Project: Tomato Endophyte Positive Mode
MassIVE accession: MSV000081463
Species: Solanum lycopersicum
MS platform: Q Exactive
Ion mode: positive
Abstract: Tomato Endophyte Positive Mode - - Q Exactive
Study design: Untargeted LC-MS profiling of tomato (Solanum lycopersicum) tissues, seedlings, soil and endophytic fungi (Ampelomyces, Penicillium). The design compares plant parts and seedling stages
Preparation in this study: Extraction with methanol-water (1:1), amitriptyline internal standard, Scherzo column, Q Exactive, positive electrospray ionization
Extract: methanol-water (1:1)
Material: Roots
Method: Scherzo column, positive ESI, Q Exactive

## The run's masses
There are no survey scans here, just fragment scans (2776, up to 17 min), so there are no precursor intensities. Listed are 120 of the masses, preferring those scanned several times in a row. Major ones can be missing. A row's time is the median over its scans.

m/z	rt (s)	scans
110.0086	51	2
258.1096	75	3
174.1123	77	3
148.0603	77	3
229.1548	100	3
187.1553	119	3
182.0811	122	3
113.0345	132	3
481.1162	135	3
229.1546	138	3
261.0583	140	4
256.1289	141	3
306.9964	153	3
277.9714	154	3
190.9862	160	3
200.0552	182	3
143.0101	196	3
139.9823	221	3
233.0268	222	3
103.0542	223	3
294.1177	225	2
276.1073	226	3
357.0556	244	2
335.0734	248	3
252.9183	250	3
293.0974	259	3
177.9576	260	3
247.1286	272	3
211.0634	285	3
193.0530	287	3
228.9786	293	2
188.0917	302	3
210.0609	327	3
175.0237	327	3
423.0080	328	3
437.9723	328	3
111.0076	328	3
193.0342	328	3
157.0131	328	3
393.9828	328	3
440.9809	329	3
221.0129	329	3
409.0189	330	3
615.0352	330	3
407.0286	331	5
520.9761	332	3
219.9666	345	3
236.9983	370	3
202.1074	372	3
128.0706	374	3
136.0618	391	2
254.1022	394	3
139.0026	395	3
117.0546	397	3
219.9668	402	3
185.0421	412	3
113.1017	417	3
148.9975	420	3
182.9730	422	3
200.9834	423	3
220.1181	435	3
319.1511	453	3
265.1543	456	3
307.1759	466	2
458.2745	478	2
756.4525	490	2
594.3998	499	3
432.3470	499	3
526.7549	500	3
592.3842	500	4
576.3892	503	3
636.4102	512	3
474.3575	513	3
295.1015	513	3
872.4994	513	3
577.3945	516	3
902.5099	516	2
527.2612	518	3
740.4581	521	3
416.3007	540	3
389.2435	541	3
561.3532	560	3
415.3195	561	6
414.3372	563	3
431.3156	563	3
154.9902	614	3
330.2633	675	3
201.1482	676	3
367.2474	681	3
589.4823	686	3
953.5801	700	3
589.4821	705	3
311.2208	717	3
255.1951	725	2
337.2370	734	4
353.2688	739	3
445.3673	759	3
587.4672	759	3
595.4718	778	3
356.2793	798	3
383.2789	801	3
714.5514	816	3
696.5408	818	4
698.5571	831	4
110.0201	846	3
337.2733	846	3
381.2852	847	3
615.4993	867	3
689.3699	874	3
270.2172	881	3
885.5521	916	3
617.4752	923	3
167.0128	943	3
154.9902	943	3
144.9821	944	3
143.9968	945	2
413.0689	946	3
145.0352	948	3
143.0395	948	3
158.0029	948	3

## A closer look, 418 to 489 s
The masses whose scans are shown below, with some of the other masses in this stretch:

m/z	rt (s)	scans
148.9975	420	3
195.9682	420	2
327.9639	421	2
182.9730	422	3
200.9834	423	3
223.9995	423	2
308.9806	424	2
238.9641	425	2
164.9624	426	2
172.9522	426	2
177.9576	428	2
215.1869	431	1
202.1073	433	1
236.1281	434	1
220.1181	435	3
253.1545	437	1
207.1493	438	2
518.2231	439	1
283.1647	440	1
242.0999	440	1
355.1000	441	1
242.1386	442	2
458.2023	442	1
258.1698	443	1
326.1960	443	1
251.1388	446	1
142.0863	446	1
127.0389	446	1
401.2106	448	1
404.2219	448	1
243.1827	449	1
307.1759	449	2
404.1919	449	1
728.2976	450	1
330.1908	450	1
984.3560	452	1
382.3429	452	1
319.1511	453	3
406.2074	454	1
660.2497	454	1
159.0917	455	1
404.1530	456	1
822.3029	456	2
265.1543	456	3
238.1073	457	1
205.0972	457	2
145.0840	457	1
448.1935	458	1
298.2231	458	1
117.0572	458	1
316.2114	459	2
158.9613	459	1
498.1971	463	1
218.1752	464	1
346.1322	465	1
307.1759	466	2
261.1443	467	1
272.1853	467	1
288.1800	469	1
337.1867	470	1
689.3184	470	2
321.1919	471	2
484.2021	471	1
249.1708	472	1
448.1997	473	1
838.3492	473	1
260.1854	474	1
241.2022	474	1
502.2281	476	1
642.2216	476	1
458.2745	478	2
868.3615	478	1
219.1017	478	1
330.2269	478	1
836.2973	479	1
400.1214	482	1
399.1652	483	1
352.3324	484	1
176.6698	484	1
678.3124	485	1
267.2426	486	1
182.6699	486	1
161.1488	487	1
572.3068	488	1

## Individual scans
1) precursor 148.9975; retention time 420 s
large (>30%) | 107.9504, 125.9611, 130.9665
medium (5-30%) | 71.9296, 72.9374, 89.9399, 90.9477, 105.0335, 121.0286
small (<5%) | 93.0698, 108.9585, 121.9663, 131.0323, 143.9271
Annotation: Reads as inorganic or metal-containing ion.

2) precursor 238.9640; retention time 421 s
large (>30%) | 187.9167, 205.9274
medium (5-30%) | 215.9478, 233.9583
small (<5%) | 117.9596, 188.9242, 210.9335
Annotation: Reads as inorganic or metal-containing ion.

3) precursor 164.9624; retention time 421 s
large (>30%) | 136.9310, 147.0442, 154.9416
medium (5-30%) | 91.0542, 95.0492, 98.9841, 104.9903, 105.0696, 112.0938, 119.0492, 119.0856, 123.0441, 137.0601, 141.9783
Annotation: Precursor loses C2H4 to 136.9310.

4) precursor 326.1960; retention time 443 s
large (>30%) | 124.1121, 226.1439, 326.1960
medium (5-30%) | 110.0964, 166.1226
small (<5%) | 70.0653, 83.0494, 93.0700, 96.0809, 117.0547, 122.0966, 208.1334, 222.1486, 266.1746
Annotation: Composition C17H28NO5+; not identified further.
Assigned peaks: 326.1960 C17H28NO5+ precursor | 266.1746 C15H24NO3+ loss of C2H4O2 | 226.1439 C12H20NO3+ | 222.1486 C13H20NO2+ | 208.1334 C12H18NO2+ | 166.1226 C10H16NO+ | 124.1121 C8H14N+ | 110.0964 C7H12N+ | 96.0809 C6H10N+ | 93.0700 C7H9+

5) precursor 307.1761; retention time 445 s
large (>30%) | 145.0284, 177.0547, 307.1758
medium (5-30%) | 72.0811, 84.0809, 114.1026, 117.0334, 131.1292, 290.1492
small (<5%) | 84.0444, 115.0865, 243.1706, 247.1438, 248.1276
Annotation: C15H22N4O3, seen as [M+H]+. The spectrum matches Feruloyl agmatine, COc1cc(C=CC(=O)NCCCCN=C(N)N)ccc1O (MSI level 2).
Assigned peaks: 307.1758 C15H23N4O3+ precursor | 177.0547 C10H9O3+ feruloyl acylium | 145.0284 C9H5O2+ | 131.1292 C5H15N4+ | 114.1026 C5H12N3+ | 72.0811 C4H10N+

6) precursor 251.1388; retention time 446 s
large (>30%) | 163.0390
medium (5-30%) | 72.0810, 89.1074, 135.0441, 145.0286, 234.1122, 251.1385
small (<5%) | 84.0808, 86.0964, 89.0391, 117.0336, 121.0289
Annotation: Putatively Caffeoyl putrescin (C13H18N2O3, [M+H]+): NCCCCNC(=O)C=Cc1ccc(O)c(O)c1.
Assigned peaks: 251.1385 C13H19N2O3+ precursor | 234.1122 C13H16NO3+ loss of NH3 | 163.0390 C9H7O3+ caffeoyl acylium | 135.0441 C8H7O2+ | 117.0336 C8H5O+ | 89.1074 C4H13N2+ | 89.0391 C7H5+ | 72.0810 C4H10N+

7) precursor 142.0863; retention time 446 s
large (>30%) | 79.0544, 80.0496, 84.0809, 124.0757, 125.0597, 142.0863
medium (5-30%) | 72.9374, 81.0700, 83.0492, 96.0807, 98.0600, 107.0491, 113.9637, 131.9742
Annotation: Tentative composition C7H12NO2+.
Assigned peaks: 142.0863 C7H12NO2+ precursor | 125.0597 C7H9O2+ loss of NH3 | 124.0757 C7H10NO+ loss of H2O | 107.0491 C7H7O+ loss of H2O + NH3 | 98.0600 C5H8NO+ loss of C2H4O | 96.0807 C6H10N+ loss of CH2O2 | 84.0809 C5H10N+ loss of C2H2O2 | 83.0492 C5H7O+ loss of C2H5NO | 81.0700 C6H9+ loss of CH3NO2 | 80.0496 C5H6N+ loss of C2H6O2 | 79.0544 C6H7+ loss of CH5NO2

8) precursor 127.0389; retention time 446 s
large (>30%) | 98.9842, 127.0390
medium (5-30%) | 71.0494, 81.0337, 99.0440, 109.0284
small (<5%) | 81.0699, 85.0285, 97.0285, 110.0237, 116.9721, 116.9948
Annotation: Composition C6H7O3+; not identified further.

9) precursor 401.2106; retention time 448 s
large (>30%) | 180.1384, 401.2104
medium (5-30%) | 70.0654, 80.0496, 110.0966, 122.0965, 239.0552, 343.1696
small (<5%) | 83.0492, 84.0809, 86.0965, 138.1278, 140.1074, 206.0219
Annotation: Small ions: 122.0965 C8H12N+, 110.0966 C7H12N+, 80.0496 C5H6N+, 70.0654 C4H8N+. Candidate ion formulas, none certain: C19H33N2O5S+, score 0.32.

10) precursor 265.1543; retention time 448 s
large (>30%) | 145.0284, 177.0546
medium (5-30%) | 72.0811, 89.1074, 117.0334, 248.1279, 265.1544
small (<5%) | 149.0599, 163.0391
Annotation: C14H20N2O3, seen as [M+H]+. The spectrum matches Feruloylputrescine, COc1cc(C=CC(=O)NCCCCN)ccc1O (MSI level 2).
Assigned peaks: 265.1544 C14H21N2O3+ precursor | 248.1279 C14H18NO3+ loss of NH3 | 177.0546 C10H9O3+ feruloyl acylium | 163.0391 C9H7O3+ caffeoyl acylium | 149.0599 C9H9O2+ | 145.0284 C9H5O2+ | 117.0334 C8H5O+ | 89.1074 C4H13N2+ | 72.0811 C4H10N+

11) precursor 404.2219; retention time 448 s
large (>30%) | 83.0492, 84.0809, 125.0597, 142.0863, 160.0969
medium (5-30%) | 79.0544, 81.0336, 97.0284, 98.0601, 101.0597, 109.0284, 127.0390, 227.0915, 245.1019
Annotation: Candidate ion formulas, none certain: C26H30NO3+, score 0.64. Under C26H30NO3+: peaks explained: 160.0969 C7H14NO3+, 142.0863 C7H12NO2+, 127.0390 C6H7O3+, 125.0597 C7H9O2+, 109.0284 C6H5O2+, 101.0597 C5H9O2+, 98.0601 C5H8NO+, 97.0284 C5H5O2+, 84.0809 C5H10N+, 83.0492 C5H7O+, 81.0336 C5H5O+, 79.0544 C6H7+.

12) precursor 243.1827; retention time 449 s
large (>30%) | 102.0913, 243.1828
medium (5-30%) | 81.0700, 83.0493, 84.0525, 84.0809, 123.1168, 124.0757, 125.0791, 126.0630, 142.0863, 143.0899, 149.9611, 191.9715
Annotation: Small ions: 142.0863 C7H12NO2+, 124.0757 C7H10NO+, 123.1168 C9H15+, 102.0913 C5H12NO+, 84.0809 C5H10N+, 81.0700 C6H9+.

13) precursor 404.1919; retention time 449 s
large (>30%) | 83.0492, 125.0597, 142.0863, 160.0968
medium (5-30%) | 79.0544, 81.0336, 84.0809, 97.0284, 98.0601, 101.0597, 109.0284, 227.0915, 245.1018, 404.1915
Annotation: Candidate ion formulas, none certain: C18H30NO9+, score 0.88. Under C18H30NO9+: assigned product ions: 245.1018 C11H17O6+, 227.0915 C11H15O5+, 160.0968 C7H14NO3+, 142.0863 C7H12NO2+, 125.0597 C7H9O2+, 109.0284 C6H5O2+, 101.0597 C5H9O2+, 98.0601 C5H8NO+, 97.0284 C5H5O2+, 84.0809 C5H10N+, 83.0492 C5H7O+, 81.0336 C5H5O+, 79.0544 C6H7+.

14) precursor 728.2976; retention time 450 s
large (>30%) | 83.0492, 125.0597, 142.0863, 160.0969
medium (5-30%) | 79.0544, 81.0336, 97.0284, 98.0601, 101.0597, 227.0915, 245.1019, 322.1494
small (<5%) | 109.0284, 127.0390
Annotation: Candidate ion formulas, none certain: C30H50NO19+, score 0.87. Under C30H50NO19+: assigned ions: 322.1494 C13H24NO8+, 245.1019 C11H17O6+, 227.0915 C11H15O5+, 160.0969 C7H14NO3+, 127.0390 C6H7O3+, 125.0597 C7H9O2+, 109.0284 C6H5O2+, 101.0597 C5H9O2+, 97.0284 C5H5O2+, 83.0492 C5H7O+, 81.0336 C5H5O+, 79.0544 C6H7+.

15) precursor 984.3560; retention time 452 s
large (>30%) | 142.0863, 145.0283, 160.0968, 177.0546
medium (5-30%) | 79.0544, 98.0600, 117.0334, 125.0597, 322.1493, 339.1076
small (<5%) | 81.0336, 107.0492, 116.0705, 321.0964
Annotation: Tentative composition C41H62NO26+.
Assigned peaks: 339.1076 C16H19O8+ | 322.1493 C13H24NO8+ | 321.0964 C16H17O7+ | 177.0546 C10H9O3+ | 160.0968 C7H14NO3+ | 145.0283 C9H5O2+ | 142.0863 C7H12NO2+ | 125.0597 C7H9O2+ | 117.0334 C8H5O+ | 98.0600 C5H8NO+ | 79.0544 C6H7+

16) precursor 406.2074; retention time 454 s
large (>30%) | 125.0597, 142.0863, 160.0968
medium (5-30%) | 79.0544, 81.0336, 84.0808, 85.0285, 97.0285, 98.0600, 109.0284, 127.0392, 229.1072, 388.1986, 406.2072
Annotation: Candidate ion formulas, none certain: C18H32NO9+, score 0.85. Under C18H32NO9+: assigned product ions: 229.1072 C11H17O5+, 160.0968 C7H14NO3+, 142.0863 C7H12NO2+, 127.0392 C6H7O3+, 125.0597 C7H9O2+, 109.0284 C6H5O2+, 98.0600 C5H8NO+, 97.0285 C5H5O2+, 85.0285 C4H5O2+, 84.0808 C5H10N+, 81.0336 C5H5O+, 79.0544 C6H7+.

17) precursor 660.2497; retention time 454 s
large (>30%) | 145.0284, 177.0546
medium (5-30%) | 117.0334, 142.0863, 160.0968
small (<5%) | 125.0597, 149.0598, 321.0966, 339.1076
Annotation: Tentative composition C29H42NO16+.
Assigned peaks: 321.0966 C16H17O7+ | 177.0546 C10H9O3+ | 160.0968 C7H14NO3+ | 145.0284 C9H5O2+ | 142.0863 C7H12NO2+ | 125.0597 C7H9O2+ | 117.0334 C8H5O+

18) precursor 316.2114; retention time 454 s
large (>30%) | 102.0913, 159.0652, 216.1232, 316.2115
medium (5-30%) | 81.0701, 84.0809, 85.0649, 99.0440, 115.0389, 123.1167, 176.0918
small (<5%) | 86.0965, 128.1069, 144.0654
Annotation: Tentatively COC(=O)CCC(=O)OCCN1C(C)(C)CC(O)CC1(C)C (C16H29NO5, [M+H]+).
Assigned peaks: 316.2115 C16H30NO5+ precursor | 216.1232 C10H18NO4+ | 176.0918 C7H14NO4+ | 159.0652 C7H11O4+ | 123.1167 C9H15+ | 115.0389 C5H7O3+ | 102.0913 C5H12NO+ | 99.0440 C5H7O2+ | 86.0965 C5H12N+ | 85.0649 C5H9O+ | 84.0809 C5H10N+ | 81.0701 C6H9+
Structure candidates for C16H29NO5 [M+H]+, most likely first: 0.64 COC(=O)CCC(=O)OCCN1C(C)(C)CC(O)CC1(C)C | 0.06 C=C(CC(=O)OC)OOCCN1C(C)(C)CC(O)CC1(C)C | 0.03 COC(=O)CCC(=O)OCCN1C(C)(C)CCC(O)C1(C)C | 0.27 not listed

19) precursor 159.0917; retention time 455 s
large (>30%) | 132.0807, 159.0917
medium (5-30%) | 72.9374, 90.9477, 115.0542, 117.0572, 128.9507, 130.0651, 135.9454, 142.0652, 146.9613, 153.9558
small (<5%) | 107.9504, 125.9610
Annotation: C10H11N2+; most likely C10H10N2 as [M+H]+. No structure assigned. A better scan would help confirm this.
Assigned peaks: 159.0917 C10H11N2+ precursor | 142.0652 C10H8N+ loss of NH3 | 132.0807 C9H10N+ loss of HCN | 130.0651 C9H8N+ loss of CH3N | 115.0542 C9H7+ loss of CH4N2
Structure candidates for C10H10N2 [M+H]+, most likely first: 0.24 1,5-Naphthalenediamine, Nc1cccc2c(N)cccc12 | 0.76 not listed

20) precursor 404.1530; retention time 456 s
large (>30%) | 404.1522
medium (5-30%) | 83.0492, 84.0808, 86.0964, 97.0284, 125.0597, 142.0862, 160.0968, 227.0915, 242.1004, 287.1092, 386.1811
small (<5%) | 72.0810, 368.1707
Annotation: Tentative composition C15H27NNaO10+. This ion alone may not settle the call.
Assigned peaks: 404.1522 C15H27NNaO10+ precursor | 287.1092 C11H20NaO7+ | 242.1004 C9H17NNaO5+ | 227.0915 C11H15O5+ | 160.0968 C7H14NO3+ | 142.0862 C7H12NO2+ | 125.0597 C7H9O2+ | 97.0284 C5H5O2+ | 86.0964 C5H12N+ | 84.0808 C5H10N+ | 83.0492 C5H7O+ | 72.0810 C4H10N+

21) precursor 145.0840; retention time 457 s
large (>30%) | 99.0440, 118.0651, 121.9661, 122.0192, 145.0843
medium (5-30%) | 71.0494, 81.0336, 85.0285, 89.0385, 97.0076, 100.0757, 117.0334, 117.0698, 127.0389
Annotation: Tentative composition C10H10N+. The selected precursor is its M+1 isotope peak.

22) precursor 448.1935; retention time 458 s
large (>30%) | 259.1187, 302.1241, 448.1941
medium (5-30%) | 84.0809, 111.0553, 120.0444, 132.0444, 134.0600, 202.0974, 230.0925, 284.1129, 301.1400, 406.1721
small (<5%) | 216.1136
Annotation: Tentatively NC1=NC2NCC(CNc3ccc(C(=O)NC(CCC(=O)O)C(=O)O)cc3)NC2C(=O)N1 (C19H25N7O6, [M+H]+).
Assigned peaks: 448.1941 C19H26N7O6+ precursor | 406.1721 C18H24N5O6+ loss of CH2N2 | 302.1241 C14H16N5O3+ | 230.0925 C12H12N3O2+ | 216.1136 C12H14N3O+ | 202.0974 C11H12N3O+ | 134.0600 C8H8NO+ | 132.0444 C8H6NO+ | 120.0444 C7H6NO+ | 111.0553 C5H7N2O+ | 84.0809 C5H10N+
Structure candidates for C19H25N7O6 [M+H]+, most likely first: 0.59 NC1=NC2NCC(CNc3ccc(C(=O)NC(CCC(=O)O)C(=O)O)cc3)NC2C(=O)N1 | 0.41 not listed

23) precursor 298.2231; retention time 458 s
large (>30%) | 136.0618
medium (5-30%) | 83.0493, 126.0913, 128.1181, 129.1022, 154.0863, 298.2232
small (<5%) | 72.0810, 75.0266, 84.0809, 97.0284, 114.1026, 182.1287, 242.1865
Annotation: Candidate ion formulas, none certain: C14H28N5O2+, score 0.79. If right, neutral C14H27N5O2, [M+H]+. Under C14H28N5O2+: fragment formulas: 182.1287 C9H16N3O+, 154.0863 C8H12NO2+, 136.0618 C5H6N5+, 129.1022 C6H13N2O+, 128.1181 C6H14N3+, 126.0913 C7H12NO+, 83.0493 C5H7O+, 72.0810 C4H10N+.

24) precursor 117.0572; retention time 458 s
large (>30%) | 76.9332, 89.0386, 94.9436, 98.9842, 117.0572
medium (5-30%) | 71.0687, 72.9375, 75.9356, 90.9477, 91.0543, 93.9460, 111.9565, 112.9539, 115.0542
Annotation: Small ions: 89.0386 C7H5+.

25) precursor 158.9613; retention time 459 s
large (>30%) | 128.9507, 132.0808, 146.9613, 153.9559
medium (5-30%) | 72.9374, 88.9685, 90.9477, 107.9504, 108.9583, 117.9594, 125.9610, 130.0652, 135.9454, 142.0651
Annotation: Reads as salt cluster ion.

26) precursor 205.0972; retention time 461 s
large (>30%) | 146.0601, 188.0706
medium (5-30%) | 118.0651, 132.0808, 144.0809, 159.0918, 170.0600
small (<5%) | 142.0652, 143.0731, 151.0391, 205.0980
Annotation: C11H12N2O2, seen as [M+H]+. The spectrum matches Tryptophan, NC(Cc1c[nH]c2ccccc12)C(=O)O (MSI level 2).
Assigned peaks: 205.0980 C11H13N2O2+ precursor | 188.0706 C11H10NO2+ loss of NH3 | 170.0600 C11H8NO+ loss of H2O + NH3 | 159.0918 C10H11N2+ tryptophan immonium | 146.0601 C9H8NO+ loss of C2H5NO | 144.0809 C10H10N+ loss of CH3NO2 | 142.0652 C10H8N+ loss of CH5NO2 | 132.0808 C9H10N+ loss of C2H3NO2 | 118.0651 C8H8N+ loss of C3H5NO2

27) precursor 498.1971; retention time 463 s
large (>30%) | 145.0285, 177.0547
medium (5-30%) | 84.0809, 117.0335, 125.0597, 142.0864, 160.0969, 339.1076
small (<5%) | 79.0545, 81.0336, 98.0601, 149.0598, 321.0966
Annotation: Composition C23H32NO11+; not identified further.
Assigned peaks: 339.1076 C16H19O8+ | 177.0547 C10H9O3+ | 160.0969 C7H14NO3+ | 145.0285 C9H5O2+ | 142.0864 C7H12NO2+ | 125.0597 C7H9O2+ | 117.0335 C8H5O+ | 84.0809 C5H10N+

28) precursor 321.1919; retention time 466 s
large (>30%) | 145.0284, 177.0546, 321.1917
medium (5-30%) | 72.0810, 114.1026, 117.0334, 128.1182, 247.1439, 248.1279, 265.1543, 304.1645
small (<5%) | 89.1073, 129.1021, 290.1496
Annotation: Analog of Feruloyl agmatine (COc1cc(C=CC(=O)NCCCCN=C(N)N)ccc1O); mass difference +14.0157, +CH2. (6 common, 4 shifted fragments) So [M+H]+ of C16H24N4O3. The scaffold is a hypothesis.
Assigned peaks: 321.1917 C16H25N4O3+ precursor | 304.1645 C16H22N3O3+ loss of NH3 | 290.1496 C15H20N3O3+ loss of CH5N | 248.1279 C14H18NO3+ loss of C2H7N3 | 247.1439 C14H19N2O2+ loss of C2H6N2O | 177.0546 C10H9O3+ | 145.0284 C9H5O2+ | 129.1021 C6H13N2O+ | 128.1182 C6H14N3+ | 117.0334 C8H5O+ | 114.1026 C5H12N3+

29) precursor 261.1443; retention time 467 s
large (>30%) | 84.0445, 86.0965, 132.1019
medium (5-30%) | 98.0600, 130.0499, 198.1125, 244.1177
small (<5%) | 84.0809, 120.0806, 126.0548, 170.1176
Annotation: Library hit: gamma-Glutamylleucine; C11H20N2O5; [M+H]+; CC(C)CC(NC(=O)CCC(N)C(=O)O)C(=O)O. Regioisomers cannot be ruled out by MS2.
Assigned peaks: 244.1177 C11H18NO5+ loss of NH3 | 198.1125 C10H16NO3+ loss of CH5NO2 | 170.1176 C9H16NO2+ loss of C2H5NO3 | 132.1019 C6H14NO2+ | 130.0499 C5H8NO3+ | 86.0965 C5H12N+ | 84.0445 C4H6NO+

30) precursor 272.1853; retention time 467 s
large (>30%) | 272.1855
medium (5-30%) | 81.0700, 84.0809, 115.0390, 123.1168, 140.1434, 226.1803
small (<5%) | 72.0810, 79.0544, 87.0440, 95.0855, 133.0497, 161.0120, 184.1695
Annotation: C14H26NO4+; most likely C14H25NO4 as [M+H]+. No structure assigned.
Assigned peaks: 272.1855 C14H26NO4+ precursor | 226.1803 C13H24NO2+ loss of CH2O2 | 184.1695 C11H22NO+ loss of C3H4O3 | 140.1434 C9H18N+ | 133.0497 C5H9O4+ | 123.1168 C9H15+ | 115.0390 C5H7O3+ | 95.0855 C7H11+ | 87.0440 C4H7O2+ | 84.0809 C5H10N+ | 81.0700 C6H9+ | 72.0810 C4H10N+
Structure candidates for C14H25NO4 [M+H]+, most likely first: 0.44 CC1(C)CC(OC(=O)CCCC(=O)O)CC(C)(C)N1 | 0.19 COC(=O)CCC(=O)OC1CC(C)(C)NC(C)(C)C1 | 0.05 CC(CC(=O)OC1CC(C)(C)NC(C)(C)C1)C(=O)O | 0.32 not listed

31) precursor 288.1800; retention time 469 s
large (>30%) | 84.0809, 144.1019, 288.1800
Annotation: Tentative composition C14H26NO5+.
Assigned peaks: 288.1800 C14H26NO5+ precursor | 144.1019 C7H14NO2+ | 84.0809 C5H10N+

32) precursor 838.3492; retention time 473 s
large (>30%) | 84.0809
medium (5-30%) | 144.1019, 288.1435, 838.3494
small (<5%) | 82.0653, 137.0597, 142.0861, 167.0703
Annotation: Small ions: 144.1019 C7H14NO2+, 84.0809 C5H10N+. Often a marker: 84.0809 (lysine or pipecolate immonium); isomers are possible.

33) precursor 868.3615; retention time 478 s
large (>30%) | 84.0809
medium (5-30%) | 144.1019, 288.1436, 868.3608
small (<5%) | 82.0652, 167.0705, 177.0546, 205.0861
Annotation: Small ions: 144.1019 C7H14NO2+, 84.0809 C5H10N+. Often a marker: 84.0809 (lysine or pipecolate immonium); isomers are possible.

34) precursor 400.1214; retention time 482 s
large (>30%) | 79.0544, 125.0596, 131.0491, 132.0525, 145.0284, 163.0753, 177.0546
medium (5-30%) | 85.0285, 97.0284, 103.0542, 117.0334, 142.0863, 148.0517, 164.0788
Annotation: Small ions: 142.0863 C7H12NO2+, 125.0596 C7H9O2+, 103.0542 C8H7+, 97.0284 C5H5O2+, 85.0285 C4H5O2+, 79.0544 C6H7+.

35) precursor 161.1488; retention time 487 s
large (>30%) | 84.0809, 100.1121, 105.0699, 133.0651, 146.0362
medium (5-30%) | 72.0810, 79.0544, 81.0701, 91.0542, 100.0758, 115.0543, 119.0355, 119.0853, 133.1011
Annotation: Unassigned.

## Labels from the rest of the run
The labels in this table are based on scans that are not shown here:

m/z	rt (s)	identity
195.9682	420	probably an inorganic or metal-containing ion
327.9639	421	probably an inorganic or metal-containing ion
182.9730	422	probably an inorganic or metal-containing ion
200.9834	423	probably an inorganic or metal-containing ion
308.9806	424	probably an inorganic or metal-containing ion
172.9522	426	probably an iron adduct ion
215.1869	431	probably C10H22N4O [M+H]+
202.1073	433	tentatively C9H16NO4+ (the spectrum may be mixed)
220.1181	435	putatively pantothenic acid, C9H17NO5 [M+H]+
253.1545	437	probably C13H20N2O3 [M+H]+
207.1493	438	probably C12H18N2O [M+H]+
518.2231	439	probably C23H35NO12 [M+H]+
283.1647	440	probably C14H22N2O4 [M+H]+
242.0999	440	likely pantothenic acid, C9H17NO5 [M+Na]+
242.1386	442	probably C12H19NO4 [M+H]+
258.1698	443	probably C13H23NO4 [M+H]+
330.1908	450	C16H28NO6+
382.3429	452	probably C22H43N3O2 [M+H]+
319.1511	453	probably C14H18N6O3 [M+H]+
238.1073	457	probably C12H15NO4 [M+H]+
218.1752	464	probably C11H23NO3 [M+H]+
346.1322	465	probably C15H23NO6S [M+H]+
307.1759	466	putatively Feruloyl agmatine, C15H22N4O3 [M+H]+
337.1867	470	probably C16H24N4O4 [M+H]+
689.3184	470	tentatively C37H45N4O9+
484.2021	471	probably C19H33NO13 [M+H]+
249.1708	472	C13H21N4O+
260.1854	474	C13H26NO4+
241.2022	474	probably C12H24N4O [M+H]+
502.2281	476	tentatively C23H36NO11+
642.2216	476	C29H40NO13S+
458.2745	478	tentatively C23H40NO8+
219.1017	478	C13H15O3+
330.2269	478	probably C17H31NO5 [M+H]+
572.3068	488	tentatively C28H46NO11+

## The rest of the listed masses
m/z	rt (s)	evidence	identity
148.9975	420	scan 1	probably an inorganic or metal-containing ion
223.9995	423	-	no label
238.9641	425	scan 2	probably an inorganic or metal-containing ion
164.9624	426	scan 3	no label
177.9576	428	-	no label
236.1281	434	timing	probably [M+H-NH3]+ of the molecule that gives 253.1545 (C13H20N2O3)
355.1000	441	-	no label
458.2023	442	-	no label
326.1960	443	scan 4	C17H28NO5+
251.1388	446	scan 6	putatively Caffeoyl putrescin, C13H18N2O3 [M+H]+
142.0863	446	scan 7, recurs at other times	tentatively C7H12NO2+ (perhaps background, or a peak's tail)
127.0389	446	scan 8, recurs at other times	probably C6H7O3+ (perhaps background, or a peak's tail)
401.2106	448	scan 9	no label
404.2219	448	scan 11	no label
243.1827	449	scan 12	no label
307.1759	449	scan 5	putatively Feruloyl agmatine, C15H22N4O3 [M+H]+
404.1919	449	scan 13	no label
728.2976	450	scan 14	no label
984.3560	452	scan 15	tentatively C41H62NO26+
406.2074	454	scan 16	no label
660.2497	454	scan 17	tentatively C29H42NO16+
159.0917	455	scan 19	probably C10H10N2 [M+H]+
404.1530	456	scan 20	tentatively C15H27NNaO10+
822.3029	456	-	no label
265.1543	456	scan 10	putatively Feruloylputrescine, C14H20N2O3 [M+H]+
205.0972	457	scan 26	putatively Tryptophan, C11H12N2O2 [M+H]+
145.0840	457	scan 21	perhaps an isotope peak of C10H10N+
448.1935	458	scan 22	tentatively NC1=NC2NCC(CNc3ccc(C(=O)NC(CCC(=O)O)C(=O)O)cc3)NC2C(=O)N1, C19H25N7O6 [M+H]+
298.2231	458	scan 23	no label
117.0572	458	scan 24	no label
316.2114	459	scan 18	tentatively COC(=O)CCC(=O)OCCN1C(C)(C)CC(O)CC1(C)C, C16H29NO5 [M+H]+, usually a lab contaminant
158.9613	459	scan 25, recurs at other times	probably a salt cluster ion (perhaps background, or a peak's tail)
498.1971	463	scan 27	C23H32NO11+
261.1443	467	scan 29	putatively gamma-Glutamylleucine or an isomer, C11H20N2O5 [M+H]+
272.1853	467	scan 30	probably C14H25NO4 [M+H]+
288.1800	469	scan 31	tentatively C14H26NO5+
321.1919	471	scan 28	probably C16H24N4O3 [M+H]+
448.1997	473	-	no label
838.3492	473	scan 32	no label
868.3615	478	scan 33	no label
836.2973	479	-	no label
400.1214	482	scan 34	no label
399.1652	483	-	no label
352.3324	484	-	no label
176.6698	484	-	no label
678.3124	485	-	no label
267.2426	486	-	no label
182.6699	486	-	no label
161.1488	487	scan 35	no label

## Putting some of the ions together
- At 437 s, 2 masses probably come from one molecule, C13H20N2O3: 253.1545 [M+H]+ and 236.1281 [M+H-NH3]+.